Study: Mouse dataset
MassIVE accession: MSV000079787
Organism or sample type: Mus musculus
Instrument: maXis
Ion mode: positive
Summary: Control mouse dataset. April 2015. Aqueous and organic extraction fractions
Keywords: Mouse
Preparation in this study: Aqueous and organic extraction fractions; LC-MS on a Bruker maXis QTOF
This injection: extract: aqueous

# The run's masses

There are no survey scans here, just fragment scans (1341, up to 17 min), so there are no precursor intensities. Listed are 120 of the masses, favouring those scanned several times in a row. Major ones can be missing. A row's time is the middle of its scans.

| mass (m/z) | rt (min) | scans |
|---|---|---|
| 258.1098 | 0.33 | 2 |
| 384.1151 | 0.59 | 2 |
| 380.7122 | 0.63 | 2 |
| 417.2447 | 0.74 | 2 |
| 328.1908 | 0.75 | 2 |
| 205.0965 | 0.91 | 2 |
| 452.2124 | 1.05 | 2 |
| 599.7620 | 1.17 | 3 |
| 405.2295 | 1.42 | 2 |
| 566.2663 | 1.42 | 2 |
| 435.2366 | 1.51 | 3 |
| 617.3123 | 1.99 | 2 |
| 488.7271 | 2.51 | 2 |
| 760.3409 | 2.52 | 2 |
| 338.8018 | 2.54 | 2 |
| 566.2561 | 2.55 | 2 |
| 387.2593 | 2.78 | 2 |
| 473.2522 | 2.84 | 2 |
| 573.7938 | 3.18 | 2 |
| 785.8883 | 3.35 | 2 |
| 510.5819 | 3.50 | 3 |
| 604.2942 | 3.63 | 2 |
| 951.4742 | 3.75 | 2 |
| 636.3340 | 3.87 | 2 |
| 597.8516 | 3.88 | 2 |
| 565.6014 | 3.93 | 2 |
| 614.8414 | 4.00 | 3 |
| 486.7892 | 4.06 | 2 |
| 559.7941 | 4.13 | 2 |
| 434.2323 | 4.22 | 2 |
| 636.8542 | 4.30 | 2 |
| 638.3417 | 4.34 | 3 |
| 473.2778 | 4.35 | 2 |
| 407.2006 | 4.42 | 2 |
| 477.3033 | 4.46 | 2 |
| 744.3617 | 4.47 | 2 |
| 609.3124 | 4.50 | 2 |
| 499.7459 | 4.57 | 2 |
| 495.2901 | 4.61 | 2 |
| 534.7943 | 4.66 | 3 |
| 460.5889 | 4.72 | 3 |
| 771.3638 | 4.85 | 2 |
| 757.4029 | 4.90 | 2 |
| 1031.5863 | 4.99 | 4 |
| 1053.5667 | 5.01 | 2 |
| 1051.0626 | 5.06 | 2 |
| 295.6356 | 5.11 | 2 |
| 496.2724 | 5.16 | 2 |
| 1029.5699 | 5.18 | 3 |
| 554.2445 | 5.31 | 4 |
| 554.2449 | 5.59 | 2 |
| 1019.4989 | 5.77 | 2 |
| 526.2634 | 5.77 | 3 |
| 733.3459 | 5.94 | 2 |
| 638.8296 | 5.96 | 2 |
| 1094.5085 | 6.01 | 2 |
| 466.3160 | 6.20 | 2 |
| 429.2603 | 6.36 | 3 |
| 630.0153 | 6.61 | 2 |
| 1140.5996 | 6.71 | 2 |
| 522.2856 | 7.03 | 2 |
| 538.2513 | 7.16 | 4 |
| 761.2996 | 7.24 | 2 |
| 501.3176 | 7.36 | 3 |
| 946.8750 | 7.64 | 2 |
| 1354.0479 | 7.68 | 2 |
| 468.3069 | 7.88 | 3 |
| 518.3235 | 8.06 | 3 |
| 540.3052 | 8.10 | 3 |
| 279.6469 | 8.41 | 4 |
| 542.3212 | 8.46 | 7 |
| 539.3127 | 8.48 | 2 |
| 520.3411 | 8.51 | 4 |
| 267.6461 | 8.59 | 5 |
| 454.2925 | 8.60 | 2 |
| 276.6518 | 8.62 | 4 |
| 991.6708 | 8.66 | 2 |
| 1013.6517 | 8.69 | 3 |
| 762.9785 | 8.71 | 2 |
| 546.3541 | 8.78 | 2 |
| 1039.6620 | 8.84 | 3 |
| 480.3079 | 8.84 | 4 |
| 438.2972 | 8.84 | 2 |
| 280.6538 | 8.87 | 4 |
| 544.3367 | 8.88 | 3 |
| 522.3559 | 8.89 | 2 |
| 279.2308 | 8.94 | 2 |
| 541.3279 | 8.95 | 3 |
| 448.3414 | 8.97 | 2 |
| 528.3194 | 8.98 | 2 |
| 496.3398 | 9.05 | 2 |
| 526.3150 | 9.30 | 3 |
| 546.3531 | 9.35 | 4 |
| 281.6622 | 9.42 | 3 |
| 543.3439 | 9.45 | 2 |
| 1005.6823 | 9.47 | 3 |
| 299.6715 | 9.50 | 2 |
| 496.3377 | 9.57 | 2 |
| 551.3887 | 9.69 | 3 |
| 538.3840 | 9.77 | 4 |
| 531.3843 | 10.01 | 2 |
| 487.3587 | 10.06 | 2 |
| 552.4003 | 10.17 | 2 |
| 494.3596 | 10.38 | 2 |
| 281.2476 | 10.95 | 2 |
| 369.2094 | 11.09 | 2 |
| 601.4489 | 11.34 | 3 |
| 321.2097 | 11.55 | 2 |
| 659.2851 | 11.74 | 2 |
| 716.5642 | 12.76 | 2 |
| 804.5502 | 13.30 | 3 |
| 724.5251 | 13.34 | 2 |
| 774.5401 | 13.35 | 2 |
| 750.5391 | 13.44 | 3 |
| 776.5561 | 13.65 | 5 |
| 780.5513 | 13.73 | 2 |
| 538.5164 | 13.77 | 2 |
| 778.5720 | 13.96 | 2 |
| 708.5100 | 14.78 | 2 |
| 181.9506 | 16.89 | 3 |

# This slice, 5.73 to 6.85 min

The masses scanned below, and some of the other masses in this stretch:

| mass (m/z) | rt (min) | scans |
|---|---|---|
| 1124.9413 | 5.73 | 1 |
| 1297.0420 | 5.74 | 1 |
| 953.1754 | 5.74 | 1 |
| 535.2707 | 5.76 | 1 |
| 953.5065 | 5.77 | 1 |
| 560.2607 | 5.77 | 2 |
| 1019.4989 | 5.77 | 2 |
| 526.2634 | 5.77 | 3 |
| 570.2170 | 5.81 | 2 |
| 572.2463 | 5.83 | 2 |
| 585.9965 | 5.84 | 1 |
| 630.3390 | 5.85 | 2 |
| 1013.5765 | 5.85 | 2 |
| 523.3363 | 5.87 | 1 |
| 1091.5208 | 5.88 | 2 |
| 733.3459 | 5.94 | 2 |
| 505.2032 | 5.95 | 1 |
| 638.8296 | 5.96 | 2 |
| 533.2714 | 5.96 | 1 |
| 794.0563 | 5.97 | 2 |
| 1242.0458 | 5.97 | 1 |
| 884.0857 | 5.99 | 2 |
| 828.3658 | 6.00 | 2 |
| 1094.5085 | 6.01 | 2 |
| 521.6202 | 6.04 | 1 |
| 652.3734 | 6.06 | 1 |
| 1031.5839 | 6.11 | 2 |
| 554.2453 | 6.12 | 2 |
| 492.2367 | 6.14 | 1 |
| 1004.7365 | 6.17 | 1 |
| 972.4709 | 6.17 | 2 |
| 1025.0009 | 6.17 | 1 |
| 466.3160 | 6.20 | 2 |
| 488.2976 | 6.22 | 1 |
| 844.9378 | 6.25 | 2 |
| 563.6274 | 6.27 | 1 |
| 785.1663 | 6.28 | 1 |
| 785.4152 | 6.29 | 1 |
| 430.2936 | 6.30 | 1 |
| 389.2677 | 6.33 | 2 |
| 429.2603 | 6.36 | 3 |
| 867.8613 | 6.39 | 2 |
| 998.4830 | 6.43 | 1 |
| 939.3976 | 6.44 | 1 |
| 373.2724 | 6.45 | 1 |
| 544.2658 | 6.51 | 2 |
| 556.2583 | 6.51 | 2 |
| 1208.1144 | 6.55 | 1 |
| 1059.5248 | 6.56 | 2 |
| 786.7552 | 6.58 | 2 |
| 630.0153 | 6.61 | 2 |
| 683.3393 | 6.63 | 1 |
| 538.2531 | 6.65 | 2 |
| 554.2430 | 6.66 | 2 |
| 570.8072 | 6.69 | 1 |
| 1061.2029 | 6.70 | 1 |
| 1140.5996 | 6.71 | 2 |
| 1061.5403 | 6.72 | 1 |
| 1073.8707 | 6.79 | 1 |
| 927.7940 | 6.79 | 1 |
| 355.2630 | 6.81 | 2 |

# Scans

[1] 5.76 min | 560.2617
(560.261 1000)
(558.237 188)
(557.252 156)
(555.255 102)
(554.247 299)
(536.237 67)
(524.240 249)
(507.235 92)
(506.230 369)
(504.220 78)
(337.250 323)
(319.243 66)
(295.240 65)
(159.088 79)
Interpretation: Neutral losses: 2 H2O to 524.240, 3 H2O to 506.230.

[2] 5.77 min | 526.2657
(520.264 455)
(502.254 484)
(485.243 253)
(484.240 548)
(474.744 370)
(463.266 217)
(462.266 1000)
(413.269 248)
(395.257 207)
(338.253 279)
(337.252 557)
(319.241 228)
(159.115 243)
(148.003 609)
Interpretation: Unknown.

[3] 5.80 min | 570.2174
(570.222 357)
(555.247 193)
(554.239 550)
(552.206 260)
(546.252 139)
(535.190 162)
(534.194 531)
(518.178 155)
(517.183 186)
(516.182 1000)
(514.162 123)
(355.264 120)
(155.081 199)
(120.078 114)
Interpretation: Neutral losses: H2O to 552.206, 2 H2O to 534.194.

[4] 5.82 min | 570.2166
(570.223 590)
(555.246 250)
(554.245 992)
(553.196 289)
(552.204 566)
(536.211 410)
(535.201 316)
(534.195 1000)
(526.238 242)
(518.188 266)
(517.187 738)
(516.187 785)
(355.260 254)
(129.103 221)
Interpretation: Neutral losses: H2O to 552.204, 2 H2O to 534.195, 3 H2O to 516.187.

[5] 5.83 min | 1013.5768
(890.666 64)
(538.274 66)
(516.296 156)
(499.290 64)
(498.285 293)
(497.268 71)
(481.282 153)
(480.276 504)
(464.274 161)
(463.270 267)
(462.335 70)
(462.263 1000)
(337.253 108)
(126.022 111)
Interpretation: Best ion formula, uncertain: C52H89N2O13S2+. Another ion of the same compound would help confirm this.
Annotated peaks:
126.022 C2H8NO3S+

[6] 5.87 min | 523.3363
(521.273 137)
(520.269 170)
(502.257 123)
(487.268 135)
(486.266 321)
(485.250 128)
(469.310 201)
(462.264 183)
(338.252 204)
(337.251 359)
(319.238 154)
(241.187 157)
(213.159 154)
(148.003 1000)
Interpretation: Best ion formula, uncertain: C28H47N2O7+. Class: Steroids and steroid derivatives.
Annotated peaks:
469.310 C28H41N2O4+
338.252 C16H36NO6+
337.251 C19H33N2O3+
319.238 C19H31N2O2+
213.159 C11H21N2O2+

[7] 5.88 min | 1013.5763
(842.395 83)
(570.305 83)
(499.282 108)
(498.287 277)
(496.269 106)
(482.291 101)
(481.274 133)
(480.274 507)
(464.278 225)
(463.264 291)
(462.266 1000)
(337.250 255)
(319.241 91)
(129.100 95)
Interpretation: Best ion formula, uncertain: C52H89N2O13S2+. Another ion of the same compound would help confirm this.

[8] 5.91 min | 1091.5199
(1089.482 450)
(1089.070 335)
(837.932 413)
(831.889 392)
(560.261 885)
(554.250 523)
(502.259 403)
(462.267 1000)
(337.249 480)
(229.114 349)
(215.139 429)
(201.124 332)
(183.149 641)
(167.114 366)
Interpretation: Best ion formula, uncertain: C52H89KN2NaO14S2+. Another ion of the same compound would help confirm this.
Annotated peaks:
183.149 C10H19N2O+
167.114 C7H16N2NaO+

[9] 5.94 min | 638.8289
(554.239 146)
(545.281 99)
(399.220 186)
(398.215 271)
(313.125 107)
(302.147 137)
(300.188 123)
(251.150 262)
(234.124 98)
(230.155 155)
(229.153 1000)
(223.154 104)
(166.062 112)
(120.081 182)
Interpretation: No confident match or formula.

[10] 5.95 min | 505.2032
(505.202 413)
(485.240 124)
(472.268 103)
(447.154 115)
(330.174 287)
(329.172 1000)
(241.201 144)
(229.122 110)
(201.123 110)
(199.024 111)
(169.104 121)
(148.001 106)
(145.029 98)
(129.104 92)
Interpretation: Best ion formula, uncertain: C24H34NaO10+. A better scan would help confirm this.
Annotated peaks:
505.202 C24H34NaO10+ precursor
329.172 C18H26NaO4+
201.123 C12H18NaO+
199.024 C8H7O6+
145.029 C9H5O2+

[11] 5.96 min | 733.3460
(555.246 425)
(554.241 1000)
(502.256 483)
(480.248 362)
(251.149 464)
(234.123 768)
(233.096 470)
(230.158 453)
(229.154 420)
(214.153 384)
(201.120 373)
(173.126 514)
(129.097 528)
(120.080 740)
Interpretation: Unassigned.

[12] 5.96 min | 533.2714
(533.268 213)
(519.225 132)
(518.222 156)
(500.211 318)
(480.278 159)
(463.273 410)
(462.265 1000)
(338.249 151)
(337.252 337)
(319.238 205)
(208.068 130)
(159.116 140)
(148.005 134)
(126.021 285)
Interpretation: Best ion formula, uncertain: C27H42NaO9+. A better scan would help confirm this.
Annotated peaks:
533.268 C27H42NaO9+ precursor
463.273 C26H39O7+

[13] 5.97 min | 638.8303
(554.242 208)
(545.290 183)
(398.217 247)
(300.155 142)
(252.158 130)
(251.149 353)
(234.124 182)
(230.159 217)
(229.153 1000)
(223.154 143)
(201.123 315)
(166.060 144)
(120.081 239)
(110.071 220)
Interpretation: Unknown.

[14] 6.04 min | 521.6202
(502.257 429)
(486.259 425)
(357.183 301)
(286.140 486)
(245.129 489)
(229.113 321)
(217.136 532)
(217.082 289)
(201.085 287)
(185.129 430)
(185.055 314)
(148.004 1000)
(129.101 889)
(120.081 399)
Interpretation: Not annotated.

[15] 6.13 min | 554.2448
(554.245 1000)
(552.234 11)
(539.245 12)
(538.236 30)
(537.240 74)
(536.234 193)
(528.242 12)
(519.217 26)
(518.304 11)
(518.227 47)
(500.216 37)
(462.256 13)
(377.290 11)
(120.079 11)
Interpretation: Neutral losses: H2O to 536.234, 2 H2O to 518.227, 3 H2O to 500.216. Tentative formulas, best first: C23H40NO14+, score 0.70. Top candidate: [M+H]+ of C23H39NO14. Under C23H40NO14+: fragment formulas: 536.234 C23H38NO13+, 518.227 C23H36NO12+, 500.216 C23H34NO11+.

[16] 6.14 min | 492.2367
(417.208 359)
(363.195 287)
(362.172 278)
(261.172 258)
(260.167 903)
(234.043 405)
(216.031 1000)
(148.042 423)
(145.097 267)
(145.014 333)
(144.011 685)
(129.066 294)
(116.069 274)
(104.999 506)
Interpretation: Likely formula C21H37N3O8S ([M+H]+, ion C21H38N3O8S+). Class: Carboxylic acids and derivatives. A better scan would help confirm this.
Chance of each structure for C21H37N3O8S [M+H]+:
CCCCCCCCOC(=O)CCSCC(NC(=O)CCC(N)C(=O)O)C(=O)NCC(=O)O (in silico): 9%
CCCCC(CC)COC(=O)CCSCC(NC(=O)CCC(N)C(=O)O)C(=O)NCC(=O)O (in silico): 5%
none of these: 86%
Annotated peaks:
417.208 C19H33N2O6S+
363.195 C16H31N2O5S+
234.043 C8H12NO5S+
148.042 C5H10NO2S+
145.097 C6H13N2O2+
144.011 C5H6NO2S+
129.066 C5H9N2O2+
116.069 C5H10NO2+

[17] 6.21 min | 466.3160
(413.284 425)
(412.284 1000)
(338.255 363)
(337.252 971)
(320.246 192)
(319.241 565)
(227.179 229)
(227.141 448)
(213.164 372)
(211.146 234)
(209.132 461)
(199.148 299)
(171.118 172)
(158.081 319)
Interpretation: [M+H]+, C26H43NO6, CC(CCC(=O)NCC(=O)O)C1CCC2C3C(O)CC4CC(O)CCC4(C)C3CC(O)C12C, glycocholic acid [level 2]. Class: Lipids and lipid-like molecules / Steroids and steroid derivatives.
Annotated peaks:
412.284 C26H38NO3+
337.252 C24H33O+
319.241 C24H31+
227.179 C17H23+
227.141 C16H19O+
213.164 C16H21+
211.146 C16H19+
209.132 C16H17+
199.148 C15H19+
171.118 C13H15+
158.081 C7H12NO3+ (*C(C)CCC(=O)NCC(=O)O)

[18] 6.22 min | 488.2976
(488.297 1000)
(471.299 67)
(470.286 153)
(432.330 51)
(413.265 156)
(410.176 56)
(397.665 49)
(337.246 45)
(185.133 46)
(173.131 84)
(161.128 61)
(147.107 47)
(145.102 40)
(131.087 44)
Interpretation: Appears at about the same time as scan 17, and together they fit one molecule, C26H43NO6, as [M+H]+ there and [M+Na]+ here. So this ion is probably C26H43NNaO6+.
Annotated peaks:
488.297 C26H43NNaO6+ precursor
470.286 C26H41NNaO5+
413.265 C24H38NaO4+
185.133 C14H17+
145.102 C11H13+
131.087 C10H11+

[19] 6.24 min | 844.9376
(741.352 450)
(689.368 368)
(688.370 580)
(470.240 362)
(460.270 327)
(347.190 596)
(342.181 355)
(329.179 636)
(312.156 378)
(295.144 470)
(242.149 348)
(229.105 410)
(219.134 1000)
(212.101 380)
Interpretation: Unassigned.

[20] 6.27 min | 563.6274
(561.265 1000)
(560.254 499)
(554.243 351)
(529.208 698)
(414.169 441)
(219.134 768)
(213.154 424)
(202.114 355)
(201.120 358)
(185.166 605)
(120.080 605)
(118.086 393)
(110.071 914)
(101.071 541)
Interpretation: Small ions: 118.086 C5H12NO2+, 101.071 C4H9N2O+.

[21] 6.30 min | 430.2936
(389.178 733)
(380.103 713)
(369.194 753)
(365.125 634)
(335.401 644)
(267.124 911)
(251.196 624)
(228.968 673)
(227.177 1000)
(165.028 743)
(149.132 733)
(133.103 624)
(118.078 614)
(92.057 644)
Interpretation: The ion is C26H40NO4+. A better scan would help confirm this.

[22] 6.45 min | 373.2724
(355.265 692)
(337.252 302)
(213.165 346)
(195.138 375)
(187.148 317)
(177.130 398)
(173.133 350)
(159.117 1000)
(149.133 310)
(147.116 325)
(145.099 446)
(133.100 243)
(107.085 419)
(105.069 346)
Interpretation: Likely formula C24H40O5 ([M+H-2H2O]+, ion C24H37O3+). Class: Steroids and steroid derivatives.
Chance of each structure:
3a,7k-chenodeoxy-cholic-acid, CC(CCC(=O)O)C1CCC2C3C(=O)CC4CC(O)CCC4(C)C3CCC12C as [M+H-H2O]+: 13%
Muricholic acid, CC(CCC(=O)O)C1CCC2C3C(O)C(O)C4CC(O)CCC4(C)C3CCC12C as [M+H-2H2O]+: 6%
CC(CCC(=O)O)C1CCC2C3CC(=O)C4CC(O)CCC4(C)C3CCC12C as [M+H-H2O]+: 4%
none of these: 77%
Annotated peaks:
355.265 C24H35O2+
337.252 C24H33O+
213.165 C16H21+
195.138 C12H19O2+
187.148 C14H19+
173.133 C13H17+
159.117 C12H15+
149.133 C11H17+
147.116 C11H15+
133.100 C10H13+
107.085 C8H11+
105.069 C8H9+

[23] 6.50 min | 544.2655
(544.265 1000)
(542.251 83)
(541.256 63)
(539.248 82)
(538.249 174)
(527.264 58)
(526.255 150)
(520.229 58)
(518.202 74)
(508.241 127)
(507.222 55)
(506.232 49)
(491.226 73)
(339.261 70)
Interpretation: Neutral losses: H2O to 526.255, 2 H2O to 508.241.

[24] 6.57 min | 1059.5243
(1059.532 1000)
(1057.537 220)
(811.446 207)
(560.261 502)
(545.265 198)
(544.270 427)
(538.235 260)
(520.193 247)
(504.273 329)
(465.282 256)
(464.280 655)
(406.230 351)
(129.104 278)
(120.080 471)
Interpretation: Best ion formula, uncertain: C52H89KN2NaO12S2+. Another ion of the same compound would help confirm this.

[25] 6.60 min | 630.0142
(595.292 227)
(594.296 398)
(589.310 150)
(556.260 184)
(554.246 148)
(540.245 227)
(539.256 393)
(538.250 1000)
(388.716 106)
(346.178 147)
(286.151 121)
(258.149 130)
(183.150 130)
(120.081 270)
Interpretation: No annotation.

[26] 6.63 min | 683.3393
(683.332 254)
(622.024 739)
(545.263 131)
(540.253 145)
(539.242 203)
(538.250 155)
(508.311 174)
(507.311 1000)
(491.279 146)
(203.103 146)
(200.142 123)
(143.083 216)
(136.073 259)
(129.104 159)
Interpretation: Neutral losses: C6H8O6 to 507.311.

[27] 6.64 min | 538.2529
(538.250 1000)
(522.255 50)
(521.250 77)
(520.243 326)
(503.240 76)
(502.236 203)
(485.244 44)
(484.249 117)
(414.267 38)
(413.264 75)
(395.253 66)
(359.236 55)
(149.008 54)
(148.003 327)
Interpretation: Neutral losses: H2O to 520.243, 2 H2O to 502.236. Tentative formulas, best first: C29H36N3O7+, score 0.24.

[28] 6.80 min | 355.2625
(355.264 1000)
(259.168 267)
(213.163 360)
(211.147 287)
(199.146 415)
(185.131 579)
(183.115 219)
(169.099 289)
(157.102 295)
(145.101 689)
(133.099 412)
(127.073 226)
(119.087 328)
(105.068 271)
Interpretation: Best ion formula, uncertain: C24H35O2+.
Annotated peaks:
355.264 C24H35O2+ precursor
259.168 C17H23O2+
213.163 C16H21+
211.147 C16H19+
199.146 C15H19+
185.131 C14H17+
183.115 C14H15+
169.099 C13H13+
157.102 C12H13+
145.101 C11H13+

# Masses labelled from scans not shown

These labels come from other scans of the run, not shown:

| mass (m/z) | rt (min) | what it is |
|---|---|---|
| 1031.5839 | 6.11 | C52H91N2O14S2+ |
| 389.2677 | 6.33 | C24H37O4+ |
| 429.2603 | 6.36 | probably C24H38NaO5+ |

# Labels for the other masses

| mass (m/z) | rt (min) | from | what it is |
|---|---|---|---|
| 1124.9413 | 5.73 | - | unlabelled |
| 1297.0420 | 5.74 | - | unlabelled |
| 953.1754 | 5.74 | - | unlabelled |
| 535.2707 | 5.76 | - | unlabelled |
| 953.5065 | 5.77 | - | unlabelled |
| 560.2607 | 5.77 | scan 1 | unlabelled |
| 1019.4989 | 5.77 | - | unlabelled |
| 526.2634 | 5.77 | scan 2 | unlabelled |
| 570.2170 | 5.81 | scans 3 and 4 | unlabelled |
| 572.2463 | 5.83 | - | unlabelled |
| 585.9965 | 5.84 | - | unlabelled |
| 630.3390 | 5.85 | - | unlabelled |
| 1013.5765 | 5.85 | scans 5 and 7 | tentatively C52H89N2O13S2+ |
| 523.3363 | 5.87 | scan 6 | tentatively C28H47N2O7+ |
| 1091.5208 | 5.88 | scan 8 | tentatively C52H89KN2NaO14S2+ |
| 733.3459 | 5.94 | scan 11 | unlabelled |
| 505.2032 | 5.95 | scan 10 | tentatively C24H34NaO10+ |
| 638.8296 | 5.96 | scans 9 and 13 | unlabelled |
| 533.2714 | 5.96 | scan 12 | tentatively C27H42NaO9+ |
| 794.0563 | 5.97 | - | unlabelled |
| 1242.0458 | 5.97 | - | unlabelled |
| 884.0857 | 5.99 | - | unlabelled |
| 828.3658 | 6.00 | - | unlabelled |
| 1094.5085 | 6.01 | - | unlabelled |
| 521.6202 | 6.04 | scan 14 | unlabelled |
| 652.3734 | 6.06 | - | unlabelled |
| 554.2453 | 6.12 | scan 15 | unlabelled |
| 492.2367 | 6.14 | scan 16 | probably C21H37N3O8S [M+H]+ |
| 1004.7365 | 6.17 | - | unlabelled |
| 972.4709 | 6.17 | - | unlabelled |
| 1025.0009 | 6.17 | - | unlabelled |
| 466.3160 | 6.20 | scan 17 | putatively glycocholic acid, C26H43NO6 [M+H]+ |
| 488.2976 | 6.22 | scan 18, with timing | probably [M+Na]+ of the molecule that gives 466.3160 (putatively glycocholic acid) |
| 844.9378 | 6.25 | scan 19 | unlabelled |
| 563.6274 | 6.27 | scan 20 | unlabelled |
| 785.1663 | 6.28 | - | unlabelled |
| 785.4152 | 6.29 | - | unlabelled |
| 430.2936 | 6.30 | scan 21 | probably C26H40NO4+ |
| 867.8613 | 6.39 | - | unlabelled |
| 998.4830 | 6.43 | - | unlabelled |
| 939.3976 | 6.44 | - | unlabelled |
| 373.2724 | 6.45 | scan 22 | probably C24H40O5 [M+H-2H2O]+ |
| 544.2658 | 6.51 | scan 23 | unlabelled |
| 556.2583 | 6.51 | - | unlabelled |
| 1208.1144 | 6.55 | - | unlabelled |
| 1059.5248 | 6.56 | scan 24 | tentatively C52H89KN2NaO12S2+ |
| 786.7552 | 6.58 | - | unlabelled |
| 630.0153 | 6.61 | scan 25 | unlabelled |
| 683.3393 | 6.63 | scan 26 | unlabelled |
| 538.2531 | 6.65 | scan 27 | unlabelled |
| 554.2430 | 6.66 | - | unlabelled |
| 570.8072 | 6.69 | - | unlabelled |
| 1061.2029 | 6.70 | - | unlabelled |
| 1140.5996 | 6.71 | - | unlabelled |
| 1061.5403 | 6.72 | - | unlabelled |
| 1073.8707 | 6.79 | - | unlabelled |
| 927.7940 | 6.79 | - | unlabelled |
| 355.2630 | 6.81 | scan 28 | tentatively C24H35O2+ |

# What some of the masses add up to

- At 6.20 min, 2 masses probably come from one molecule, putatively glycocholic acid (C26H43NO6): 466.3160 [M+H]+ and 488.2976 [M+Na]+.